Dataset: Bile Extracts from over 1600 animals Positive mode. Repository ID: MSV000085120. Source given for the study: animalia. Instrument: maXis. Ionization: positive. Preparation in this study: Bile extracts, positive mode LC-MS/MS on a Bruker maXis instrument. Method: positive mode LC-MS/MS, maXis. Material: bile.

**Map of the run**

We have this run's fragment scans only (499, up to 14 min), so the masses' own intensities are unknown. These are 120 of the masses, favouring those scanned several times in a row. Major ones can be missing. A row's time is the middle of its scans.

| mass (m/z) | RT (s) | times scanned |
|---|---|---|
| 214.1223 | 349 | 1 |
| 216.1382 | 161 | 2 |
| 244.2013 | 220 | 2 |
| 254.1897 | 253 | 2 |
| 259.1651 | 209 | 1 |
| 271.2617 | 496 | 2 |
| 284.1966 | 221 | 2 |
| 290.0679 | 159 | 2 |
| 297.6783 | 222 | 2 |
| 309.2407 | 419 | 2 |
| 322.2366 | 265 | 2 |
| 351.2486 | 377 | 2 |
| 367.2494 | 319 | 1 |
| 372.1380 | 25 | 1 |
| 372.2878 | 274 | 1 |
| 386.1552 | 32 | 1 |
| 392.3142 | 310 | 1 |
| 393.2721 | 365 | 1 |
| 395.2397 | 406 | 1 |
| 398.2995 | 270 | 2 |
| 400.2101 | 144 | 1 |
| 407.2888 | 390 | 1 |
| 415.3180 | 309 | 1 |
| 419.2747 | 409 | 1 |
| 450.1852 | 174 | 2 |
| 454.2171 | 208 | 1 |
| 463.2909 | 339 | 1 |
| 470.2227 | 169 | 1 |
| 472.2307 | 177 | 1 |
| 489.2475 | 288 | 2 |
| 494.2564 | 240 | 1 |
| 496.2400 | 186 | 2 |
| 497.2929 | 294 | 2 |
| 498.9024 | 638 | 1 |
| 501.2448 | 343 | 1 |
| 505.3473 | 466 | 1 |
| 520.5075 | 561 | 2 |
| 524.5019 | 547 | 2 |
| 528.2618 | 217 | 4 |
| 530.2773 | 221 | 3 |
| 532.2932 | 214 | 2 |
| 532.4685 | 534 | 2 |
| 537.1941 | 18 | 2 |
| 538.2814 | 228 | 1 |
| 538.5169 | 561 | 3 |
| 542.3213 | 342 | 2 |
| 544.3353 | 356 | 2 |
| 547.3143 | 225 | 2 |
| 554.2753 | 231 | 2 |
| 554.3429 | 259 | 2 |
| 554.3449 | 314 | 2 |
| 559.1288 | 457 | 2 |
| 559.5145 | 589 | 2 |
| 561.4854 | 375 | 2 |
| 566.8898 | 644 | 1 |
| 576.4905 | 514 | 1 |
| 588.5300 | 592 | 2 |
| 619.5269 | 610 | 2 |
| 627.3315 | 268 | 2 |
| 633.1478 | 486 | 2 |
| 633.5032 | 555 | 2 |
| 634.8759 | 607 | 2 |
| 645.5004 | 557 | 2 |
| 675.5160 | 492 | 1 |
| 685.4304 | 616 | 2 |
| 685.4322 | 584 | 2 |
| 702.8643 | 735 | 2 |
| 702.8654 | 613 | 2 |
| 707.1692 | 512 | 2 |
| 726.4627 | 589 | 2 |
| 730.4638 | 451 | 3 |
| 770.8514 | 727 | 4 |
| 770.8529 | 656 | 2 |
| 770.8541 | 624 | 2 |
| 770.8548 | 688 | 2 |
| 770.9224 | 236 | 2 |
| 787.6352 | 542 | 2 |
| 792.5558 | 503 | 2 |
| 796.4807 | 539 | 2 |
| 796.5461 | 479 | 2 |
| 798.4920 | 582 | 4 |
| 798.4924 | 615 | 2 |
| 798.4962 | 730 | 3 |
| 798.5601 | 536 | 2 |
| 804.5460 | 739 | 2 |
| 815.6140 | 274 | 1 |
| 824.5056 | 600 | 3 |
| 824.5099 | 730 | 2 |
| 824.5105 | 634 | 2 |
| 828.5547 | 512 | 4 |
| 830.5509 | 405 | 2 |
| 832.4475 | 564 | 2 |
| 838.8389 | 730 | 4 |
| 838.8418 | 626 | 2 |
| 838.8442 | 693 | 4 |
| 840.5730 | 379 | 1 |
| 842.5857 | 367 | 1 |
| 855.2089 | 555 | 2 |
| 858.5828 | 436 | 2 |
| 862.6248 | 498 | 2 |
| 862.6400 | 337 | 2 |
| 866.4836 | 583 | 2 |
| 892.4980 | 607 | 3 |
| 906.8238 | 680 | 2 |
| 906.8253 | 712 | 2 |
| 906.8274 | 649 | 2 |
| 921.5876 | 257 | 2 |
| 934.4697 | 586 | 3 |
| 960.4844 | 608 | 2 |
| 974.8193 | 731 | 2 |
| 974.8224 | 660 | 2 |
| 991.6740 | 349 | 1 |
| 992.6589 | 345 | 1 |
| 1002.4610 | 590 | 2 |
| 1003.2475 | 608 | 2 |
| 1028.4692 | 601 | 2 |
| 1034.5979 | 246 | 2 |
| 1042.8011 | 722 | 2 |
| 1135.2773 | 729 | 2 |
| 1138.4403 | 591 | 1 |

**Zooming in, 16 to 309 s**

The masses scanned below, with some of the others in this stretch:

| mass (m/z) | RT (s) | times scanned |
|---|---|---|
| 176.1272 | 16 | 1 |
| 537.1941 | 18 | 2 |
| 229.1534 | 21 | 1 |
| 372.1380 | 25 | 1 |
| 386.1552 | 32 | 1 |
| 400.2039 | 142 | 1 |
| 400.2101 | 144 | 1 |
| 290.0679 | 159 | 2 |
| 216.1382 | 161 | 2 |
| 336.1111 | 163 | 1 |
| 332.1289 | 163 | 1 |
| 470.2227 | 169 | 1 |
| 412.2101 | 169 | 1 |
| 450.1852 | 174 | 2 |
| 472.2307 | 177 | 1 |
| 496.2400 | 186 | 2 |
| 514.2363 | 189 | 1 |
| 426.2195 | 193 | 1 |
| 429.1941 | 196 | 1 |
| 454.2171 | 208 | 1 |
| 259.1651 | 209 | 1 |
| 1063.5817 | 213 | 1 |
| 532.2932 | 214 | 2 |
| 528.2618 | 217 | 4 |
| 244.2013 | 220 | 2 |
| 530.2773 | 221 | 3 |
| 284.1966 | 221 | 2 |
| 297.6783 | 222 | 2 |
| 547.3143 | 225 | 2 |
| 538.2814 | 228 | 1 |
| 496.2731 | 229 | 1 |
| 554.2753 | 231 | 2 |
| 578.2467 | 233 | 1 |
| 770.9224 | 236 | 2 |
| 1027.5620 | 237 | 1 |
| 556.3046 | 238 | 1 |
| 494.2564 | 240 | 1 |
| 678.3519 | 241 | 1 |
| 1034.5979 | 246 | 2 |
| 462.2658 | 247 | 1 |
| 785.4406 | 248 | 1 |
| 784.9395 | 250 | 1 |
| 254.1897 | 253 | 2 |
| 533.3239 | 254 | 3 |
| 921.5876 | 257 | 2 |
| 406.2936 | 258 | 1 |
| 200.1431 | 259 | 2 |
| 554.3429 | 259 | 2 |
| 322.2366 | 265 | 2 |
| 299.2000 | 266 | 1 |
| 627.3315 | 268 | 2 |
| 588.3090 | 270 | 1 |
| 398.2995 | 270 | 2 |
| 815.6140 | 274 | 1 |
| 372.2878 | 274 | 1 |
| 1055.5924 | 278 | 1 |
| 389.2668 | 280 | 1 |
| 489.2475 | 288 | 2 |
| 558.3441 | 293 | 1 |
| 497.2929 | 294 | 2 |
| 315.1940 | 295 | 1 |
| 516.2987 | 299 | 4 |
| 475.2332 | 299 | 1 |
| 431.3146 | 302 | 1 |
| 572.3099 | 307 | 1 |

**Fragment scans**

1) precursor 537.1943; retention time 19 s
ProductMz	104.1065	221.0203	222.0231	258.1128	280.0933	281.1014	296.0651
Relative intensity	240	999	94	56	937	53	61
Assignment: Composition C16H40N2NaO12P2+; not identified further. Likely class: Glycerophospholipids.
Peak formulas, by exact mass: 104.1065 C5H14NO+; 296.0651 C6H20NO8P2+

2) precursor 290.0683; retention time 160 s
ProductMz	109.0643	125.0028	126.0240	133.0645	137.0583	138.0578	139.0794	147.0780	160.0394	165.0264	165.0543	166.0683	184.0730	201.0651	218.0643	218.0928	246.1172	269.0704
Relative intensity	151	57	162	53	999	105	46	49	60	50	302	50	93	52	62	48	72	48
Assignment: Best ion formula, uncertain: C11H16NO6S+.

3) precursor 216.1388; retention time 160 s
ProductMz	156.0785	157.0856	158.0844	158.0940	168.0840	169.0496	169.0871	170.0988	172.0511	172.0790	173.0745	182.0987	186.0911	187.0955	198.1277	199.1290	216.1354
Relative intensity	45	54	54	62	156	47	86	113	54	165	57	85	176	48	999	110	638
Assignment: Precursor loses H2O to 198.1277. Formula candidates: C14H18NO+, score 0.40.

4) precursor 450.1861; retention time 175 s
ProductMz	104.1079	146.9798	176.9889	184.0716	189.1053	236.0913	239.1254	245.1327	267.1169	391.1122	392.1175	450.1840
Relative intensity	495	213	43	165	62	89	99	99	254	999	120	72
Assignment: Probably LPC 9:1;O2, C17H34NO9P, as [M+Na]+.
Peak formulas, by exact mass: 146.9798 C3HNO6+•; 236.0913 C12H14NO4+; 239.1254 C11H20NaO4+; 391.1122 C14H25NaO9P+ (loss of C3H9N); 450.1840 C17H34NNaO9P+ precursor

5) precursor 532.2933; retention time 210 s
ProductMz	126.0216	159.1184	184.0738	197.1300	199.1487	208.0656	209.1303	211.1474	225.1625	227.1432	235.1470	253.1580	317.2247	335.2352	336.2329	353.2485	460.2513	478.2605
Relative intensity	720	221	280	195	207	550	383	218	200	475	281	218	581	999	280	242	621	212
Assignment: Likely formula C26H45NO8S ([M+H]+, ion C26H46NO8S+). Likely class: Steroids and steroid derivatives.
Peak formulas, by exact mass: 126.0216 C2H8NO3S+; 199.1487 C15H19+; 211.1474 C16H19+; 225.1625 C17H21+; 227.1432 C16H19O+; 235.1470 C18H19+; 253.1580 C18H21O+; 317.2247 C24H29+; 335.2352 C24H31O+; 460.2513 C26H38NO4S+; 478.2605 C26H40NO5S+ (loss of 3 H2O)
Possible structures for C26H45NO8S [M+H]+ (probability): 0.04 CC(CCC(=O)NCCS(=O)(=O)O)C1CCC2(O)C3C(O)CC4CC(O)CC(O)C4(C)C3CCC12C; 0.03 CC(CCC(=O)NCCS(=O)(=O)O)C1CCC2C3C(O)C(O)C4CC(O)CCC4(C)C3CC(O)C12C (in silico); 0.03 CC(CCC(=O)NCCS(=O)(=O)O)C1CCC2C3C(O)CC4CC(O)CC(O)C4(C)C3CC(O)C12C (in silico); 0.90 not listed

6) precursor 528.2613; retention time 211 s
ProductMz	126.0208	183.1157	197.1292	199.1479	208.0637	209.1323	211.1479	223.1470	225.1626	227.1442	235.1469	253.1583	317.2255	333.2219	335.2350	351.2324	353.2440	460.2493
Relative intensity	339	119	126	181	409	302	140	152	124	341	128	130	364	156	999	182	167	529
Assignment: Best ion formula, uncertain: C26H42NO8S+. Likely class: Steroids and steroid derivatives.
Peak formulas, by exact mass: 126.0208 C2H8NO3S+; 183.1157 C14H15+; 199.1479 C15H19+; 208.0637 C7H14NO4S+; 209.1323 C16H17+; 211.1479 C16H19+; 223.1470 C17H19+; 225.1626 C17H21+; 235.1469 C18H19+; 253.1583 C18H21O+; 317.2255 C24H29+; 333.2219 C24H29O+; 335.2350 C24H31O+

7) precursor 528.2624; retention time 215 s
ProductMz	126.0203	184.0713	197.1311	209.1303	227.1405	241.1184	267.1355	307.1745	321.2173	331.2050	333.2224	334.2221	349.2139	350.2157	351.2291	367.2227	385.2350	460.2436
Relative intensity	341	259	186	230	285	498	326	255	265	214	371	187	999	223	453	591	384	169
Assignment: Best ion formula, uncertain: C26H42NO8S+. A better scan would help confirm this.

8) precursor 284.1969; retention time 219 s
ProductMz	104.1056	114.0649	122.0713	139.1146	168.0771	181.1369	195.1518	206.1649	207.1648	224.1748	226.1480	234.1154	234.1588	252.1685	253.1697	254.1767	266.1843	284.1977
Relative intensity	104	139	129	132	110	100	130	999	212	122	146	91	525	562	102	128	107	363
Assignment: Precursor loses C2H4O2 to 224.1748. Formula candidates: C14H26N3O3+, score 0.58. If right, neutral C14H25N3O3, [M+H]+. If C14H26N3O3+: assigned ions: 266.1843 C14H24N3O2+, 234.1588 C13H20N3O+, 224.1748 C12H22N3O+, 206.1649 C12H20N3+, 168.0771 C7H10N3O2+, 122.0713 C6H8N3+.

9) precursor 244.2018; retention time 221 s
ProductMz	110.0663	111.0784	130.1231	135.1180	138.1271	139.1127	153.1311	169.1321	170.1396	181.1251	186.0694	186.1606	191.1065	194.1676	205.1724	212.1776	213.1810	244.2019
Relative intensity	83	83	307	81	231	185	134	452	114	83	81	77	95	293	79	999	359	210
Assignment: Small ions: 138.1271 C9H16N+, 130.1231 C7H16NO+.

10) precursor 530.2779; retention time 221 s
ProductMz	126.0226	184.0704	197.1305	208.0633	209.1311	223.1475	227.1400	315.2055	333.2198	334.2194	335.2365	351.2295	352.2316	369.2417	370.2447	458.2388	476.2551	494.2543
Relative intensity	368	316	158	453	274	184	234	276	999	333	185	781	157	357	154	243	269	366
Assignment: Precursor loses 2 H2O to 494.2543. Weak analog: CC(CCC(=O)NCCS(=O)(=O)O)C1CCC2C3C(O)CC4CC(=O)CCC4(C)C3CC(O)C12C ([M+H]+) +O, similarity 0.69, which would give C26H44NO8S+.

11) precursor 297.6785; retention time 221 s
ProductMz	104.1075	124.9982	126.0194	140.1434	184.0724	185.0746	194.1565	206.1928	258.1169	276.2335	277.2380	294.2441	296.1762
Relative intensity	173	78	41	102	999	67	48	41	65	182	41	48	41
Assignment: Not annotated.

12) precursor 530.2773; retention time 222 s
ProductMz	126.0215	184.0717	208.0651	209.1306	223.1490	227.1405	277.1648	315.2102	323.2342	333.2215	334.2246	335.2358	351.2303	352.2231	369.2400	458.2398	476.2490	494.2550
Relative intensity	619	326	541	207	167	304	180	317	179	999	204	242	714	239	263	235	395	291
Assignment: Precursor loses 2 H2O to 494.2550. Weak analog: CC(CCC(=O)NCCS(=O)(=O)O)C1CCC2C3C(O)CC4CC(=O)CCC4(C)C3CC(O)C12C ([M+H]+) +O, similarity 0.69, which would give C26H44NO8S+.

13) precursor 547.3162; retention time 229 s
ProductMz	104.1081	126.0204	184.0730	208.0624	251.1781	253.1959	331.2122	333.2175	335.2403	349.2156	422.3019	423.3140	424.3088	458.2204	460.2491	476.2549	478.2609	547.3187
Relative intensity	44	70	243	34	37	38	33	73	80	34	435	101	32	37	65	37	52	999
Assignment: Formula candidates: C25H47N4O7S+, score 0.08.

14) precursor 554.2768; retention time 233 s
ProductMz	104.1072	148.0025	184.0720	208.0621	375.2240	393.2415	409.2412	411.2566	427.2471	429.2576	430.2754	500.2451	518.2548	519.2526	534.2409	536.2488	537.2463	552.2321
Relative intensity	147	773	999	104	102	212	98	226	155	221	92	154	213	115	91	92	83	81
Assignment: Precursor loses 2 H2O to 518.2548, 3 H2O to 500.2451. Small ions: 104.1072 C5H14NO+.

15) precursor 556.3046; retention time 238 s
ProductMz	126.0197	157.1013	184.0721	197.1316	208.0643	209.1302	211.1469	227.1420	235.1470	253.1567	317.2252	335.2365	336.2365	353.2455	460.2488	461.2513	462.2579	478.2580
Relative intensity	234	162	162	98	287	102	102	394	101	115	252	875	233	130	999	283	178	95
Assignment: Small ions: 157.1013 C12H13+.

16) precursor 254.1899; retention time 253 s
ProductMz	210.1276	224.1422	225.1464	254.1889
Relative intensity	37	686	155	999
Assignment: Composition C18H24N+; not identified further.
Peak formulas, by exact mass: 210.1276 C15H16N+ (loss of C3H8); 224.1422 C16H18N+ (loss of C2H6); 254.1889 C18H24N+ precursor

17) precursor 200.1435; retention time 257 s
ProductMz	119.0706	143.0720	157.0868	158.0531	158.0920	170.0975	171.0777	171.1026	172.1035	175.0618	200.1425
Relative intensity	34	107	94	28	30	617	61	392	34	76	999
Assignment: Best ion formula, uncertain: C14H18N+. The call may need more than this one scan.

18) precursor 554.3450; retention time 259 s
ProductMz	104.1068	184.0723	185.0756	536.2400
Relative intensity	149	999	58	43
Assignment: Likely formula C26H52NO9P ([M+H]+, ion C26H53NO9P+). Likely class: Glycerophospholipids.
Peak formulas, by exact mass: 104.1068 C5H14NO+
Possible structures for C26H52NO9P [M+H]+ (probability): 0.09 CC(=O)OC(COCCCCCCCCCCCCCCCC(=O)O)COP(=O)([O-])OCC[N+](C)(C)C; 0.91 not listed

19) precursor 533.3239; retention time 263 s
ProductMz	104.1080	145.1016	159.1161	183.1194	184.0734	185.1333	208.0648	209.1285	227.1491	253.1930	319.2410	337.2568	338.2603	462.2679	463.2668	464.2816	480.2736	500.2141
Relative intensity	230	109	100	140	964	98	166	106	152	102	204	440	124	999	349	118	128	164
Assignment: Small ions: 159.1161 C12H15+, 145.1016 C11H13+. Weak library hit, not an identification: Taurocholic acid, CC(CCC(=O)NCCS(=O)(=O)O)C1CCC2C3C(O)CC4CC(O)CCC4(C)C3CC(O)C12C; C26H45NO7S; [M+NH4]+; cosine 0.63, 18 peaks.

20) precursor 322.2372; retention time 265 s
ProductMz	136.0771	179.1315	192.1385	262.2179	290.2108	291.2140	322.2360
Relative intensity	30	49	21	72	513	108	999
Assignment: Best ion formula, uncertain: C19H32NO3+. A better scan would help confirm this.
Peak formulas, by exact mass: 192.1385 C12H18NO+; 290.2108 C18H28NO2+ (loss of CH4O); 322.2360 C19H32NO3+ precursor

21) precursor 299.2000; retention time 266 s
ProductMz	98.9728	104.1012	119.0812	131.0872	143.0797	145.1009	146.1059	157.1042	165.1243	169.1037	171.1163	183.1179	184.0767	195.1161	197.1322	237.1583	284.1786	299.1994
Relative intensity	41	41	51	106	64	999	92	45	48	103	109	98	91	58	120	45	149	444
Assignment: Small ions: 171.1163 C13H15+, 145.1009 C11H13+. Formula candidates: C20H27O2+, score 0.12.

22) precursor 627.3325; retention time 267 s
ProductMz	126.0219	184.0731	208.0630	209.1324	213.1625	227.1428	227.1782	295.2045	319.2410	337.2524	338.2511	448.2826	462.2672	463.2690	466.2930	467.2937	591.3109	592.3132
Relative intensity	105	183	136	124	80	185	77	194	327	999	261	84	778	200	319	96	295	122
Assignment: Best ion formula, uncertain: C31H51N2O9S+.
Peak formulas, by exact mass: 126.0219 C2H8NO3S+; 208.0630 C7H14NO4S+; 213.1625 C16H21+; 227.1428 C16H19O+; 227.1782 C17H23+; 448.2826 C29H38NO3+; 466.2930 C29H40NO4+; 591.3109 C31H47N2O7S+ (loss of 2 H2O)

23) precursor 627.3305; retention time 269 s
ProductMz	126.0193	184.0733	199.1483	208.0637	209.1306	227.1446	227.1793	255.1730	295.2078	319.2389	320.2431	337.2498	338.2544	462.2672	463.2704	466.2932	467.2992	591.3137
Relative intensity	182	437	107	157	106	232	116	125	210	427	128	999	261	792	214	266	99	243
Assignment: Small ions: 126.0193 C5H4NO3+.

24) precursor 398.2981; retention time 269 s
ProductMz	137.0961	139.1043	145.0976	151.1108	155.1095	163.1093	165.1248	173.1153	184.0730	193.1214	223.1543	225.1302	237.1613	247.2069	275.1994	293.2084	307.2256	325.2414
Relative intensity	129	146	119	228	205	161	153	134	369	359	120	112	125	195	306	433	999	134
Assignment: No confident match or formula.

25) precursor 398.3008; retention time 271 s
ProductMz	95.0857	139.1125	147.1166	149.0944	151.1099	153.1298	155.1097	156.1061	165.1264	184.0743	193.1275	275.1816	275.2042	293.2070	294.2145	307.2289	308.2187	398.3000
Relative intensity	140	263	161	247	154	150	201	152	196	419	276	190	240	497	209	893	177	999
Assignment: Small ions: 147.1166 C11H15+, 139.1125 C9H15O+, 95.0857 C7H11+.

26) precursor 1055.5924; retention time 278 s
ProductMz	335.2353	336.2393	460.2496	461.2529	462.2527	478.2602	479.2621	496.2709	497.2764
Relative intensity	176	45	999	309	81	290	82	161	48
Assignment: Likely formula C27H45NO7S ([2M+H]+, ion C54H91N2O14S2+). Likely class: Steroids and steroid derivatives. This ion alone may not settle the call.

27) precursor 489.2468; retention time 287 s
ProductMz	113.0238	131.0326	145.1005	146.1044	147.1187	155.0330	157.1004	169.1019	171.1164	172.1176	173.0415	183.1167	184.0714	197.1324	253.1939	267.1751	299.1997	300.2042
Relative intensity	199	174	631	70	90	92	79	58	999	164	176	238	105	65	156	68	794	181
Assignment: Best ion formula, uncertain: C27H37O8+.
Peak formulas, by exact mass: 113.0238 C5H5O3+; 145.1005 C11H13+; 155.0330 C7H7O4+; 157.1004 C12H13+; 169.1019 C13H13+; 171.1164 C13H15+; 183.1167 C14H15+; 197.1324 C15H17+; 253.1939 C19H25+; 267.1751 C19H23O+; 299.1997 C20H27O2+

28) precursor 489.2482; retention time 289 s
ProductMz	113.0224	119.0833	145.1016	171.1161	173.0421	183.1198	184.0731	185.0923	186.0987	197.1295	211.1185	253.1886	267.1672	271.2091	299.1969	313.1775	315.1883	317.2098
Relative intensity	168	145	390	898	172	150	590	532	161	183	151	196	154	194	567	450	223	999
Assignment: Small ions: 171.1161 C13H15+, 145.1016 C11H13+, 113.0224 C5H5O3+.

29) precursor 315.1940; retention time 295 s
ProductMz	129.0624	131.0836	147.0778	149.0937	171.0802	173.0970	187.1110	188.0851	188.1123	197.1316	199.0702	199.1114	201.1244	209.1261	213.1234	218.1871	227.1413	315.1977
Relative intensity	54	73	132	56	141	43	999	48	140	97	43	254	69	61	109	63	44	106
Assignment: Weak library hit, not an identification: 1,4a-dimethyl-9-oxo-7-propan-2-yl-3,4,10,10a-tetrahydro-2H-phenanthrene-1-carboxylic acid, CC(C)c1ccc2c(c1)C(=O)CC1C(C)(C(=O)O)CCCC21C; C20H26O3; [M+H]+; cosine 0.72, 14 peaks.

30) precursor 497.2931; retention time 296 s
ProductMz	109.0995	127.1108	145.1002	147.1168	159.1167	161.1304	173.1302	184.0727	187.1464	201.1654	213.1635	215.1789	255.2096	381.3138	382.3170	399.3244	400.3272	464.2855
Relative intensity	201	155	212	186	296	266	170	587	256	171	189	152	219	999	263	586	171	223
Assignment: Small ions: 159.1167 C12H15+, 147.1168 C11H15+, 145.1002 C11H13+.

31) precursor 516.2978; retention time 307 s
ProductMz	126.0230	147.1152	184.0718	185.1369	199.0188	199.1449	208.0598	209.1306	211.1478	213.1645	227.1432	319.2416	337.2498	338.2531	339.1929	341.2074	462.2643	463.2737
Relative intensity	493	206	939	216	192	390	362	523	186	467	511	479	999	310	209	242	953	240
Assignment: C26H45NO7S, [M+H]+: Taurocholic acid or an isomer (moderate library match). CC(CCC(=O)NCCS(=O)(=O)O)C1CCC2C3C(O)CC4CC(O)CCC4(C)C3CC(O)C12C. Class: Steroids and steroid derivatives.
Peak formulas, by exact mass: 208.0598 C10H10NO4+; 211.1478 C16H19+; 213.1645 C16H21+; 227.1432 C16H19O+; 319.2416 C24H31+; 337.2498 C24H33O+; 463.2737 C23H43O7S+ (loss of C3H3N)

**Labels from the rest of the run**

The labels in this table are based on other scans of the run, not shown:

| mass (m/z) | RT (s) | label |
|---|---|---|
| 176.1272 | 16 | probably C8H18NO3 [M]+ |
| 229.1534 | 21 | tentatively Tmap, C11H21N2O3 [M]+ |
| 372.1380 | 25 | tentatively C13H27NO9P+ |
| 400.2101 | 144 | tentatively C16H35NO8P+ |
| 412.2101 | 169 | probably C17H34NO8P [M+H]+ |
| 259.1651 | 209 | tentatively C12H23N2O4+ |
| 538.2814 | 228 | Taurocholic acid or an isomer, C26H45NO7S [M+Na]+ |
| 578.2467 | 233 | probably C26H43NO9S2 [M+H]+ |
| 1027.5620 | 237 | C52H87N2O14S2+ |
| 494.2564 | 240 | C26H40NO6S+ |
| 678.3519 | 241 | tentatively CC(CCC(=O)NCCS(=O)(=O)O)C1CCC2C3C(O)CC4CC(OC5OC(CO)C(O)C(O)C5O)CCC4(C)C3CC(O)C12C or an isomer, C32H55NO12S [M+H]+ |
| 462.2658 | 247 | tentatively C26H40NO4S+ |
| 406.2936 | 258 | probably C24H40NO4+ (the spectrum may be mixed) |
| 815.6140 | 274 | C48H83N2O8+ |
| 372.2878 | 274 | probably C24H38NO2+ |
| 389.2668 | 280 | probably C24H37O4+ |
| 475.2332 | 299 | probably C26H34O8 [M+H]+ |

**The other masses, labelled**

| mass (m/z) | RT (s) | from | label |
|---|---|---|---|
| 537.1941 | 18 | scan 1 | C16H40N2NaO12P2+ |
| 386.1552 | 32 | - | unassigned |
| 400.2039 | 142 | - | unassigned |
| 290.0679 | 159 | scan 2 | tentatively C11H16NO6S+ |
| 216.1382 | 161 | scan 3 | unassigned |
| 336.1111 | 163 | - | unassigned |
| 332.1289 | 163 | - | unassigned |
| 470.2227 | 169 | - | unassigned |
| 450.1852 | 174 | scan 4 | likely LPC 9:1;O2, C17H34NO9P [M+Na]+ |
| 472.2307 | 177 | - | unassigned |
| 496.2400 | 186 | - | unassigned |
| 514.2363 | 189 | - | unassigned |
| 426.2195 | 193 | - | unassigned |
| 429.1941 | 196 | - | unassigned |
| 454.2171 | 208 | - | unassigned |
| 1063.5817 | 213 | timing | probably [2M+H]+ of the molecule that gives 532.2932 (C26H45NO8S) |
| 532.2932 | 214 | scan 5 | probably C26H45NO8S [M+H]+ |
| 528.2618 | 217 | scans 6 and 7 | tentatively C26H42NO8S+ |
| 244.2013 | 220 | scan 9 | unassigned |
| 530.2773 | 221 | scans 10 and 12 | unassigned |
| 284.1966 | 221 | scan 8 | unassigned |
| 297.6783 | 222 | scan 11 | unassigned |
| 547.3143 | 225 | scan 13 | unassigned |
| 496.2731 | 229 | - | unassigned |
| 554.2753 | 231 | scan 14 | unassigned |
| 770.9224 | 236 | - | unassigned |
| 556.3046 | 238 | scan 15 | unassigned |
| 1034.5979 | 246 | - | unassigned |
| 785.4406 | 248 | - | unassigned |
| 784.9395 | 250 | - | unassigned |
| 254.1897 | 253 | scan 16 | C18H24N+ |
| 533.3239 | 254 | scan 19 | unassigned |
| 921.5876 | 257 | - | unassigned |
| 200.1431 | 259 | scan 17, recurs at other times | tentatively C14H18N+ (perhaps background, or a peak's tail) |
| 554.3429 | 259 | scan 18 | probably C26H52NO9P [M+H]+ |
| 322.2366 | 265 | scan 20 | tentatively C19H32NO3+ |
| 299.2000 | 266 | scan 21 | unassigned |
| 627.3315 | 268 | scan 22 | tentatively C31H51N2O9S+ |
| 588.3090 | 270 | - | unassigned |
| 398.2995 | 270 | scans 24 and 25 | unassigned |
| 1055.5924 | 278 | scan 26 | probably C27H45NO7S [2M+H]+ |
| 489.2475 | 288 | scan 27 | tentatively C27H37O8+ |
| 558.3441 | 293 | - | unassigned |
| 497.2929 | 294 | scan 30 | unassigned |
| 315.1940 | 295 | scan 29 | unassigned |
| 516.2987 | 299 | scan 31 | tentatively Taurocholic acid or an isomer, C26H45NO7S [M+H]+ |
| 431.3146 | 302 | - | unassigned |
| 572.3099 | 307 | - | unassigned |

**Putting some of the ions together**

- At 214 s, 2 masses probably come from one molecule, C26H45NO8S: 532.2932 [M+H]+ and 1063.5817 [2M+H]+.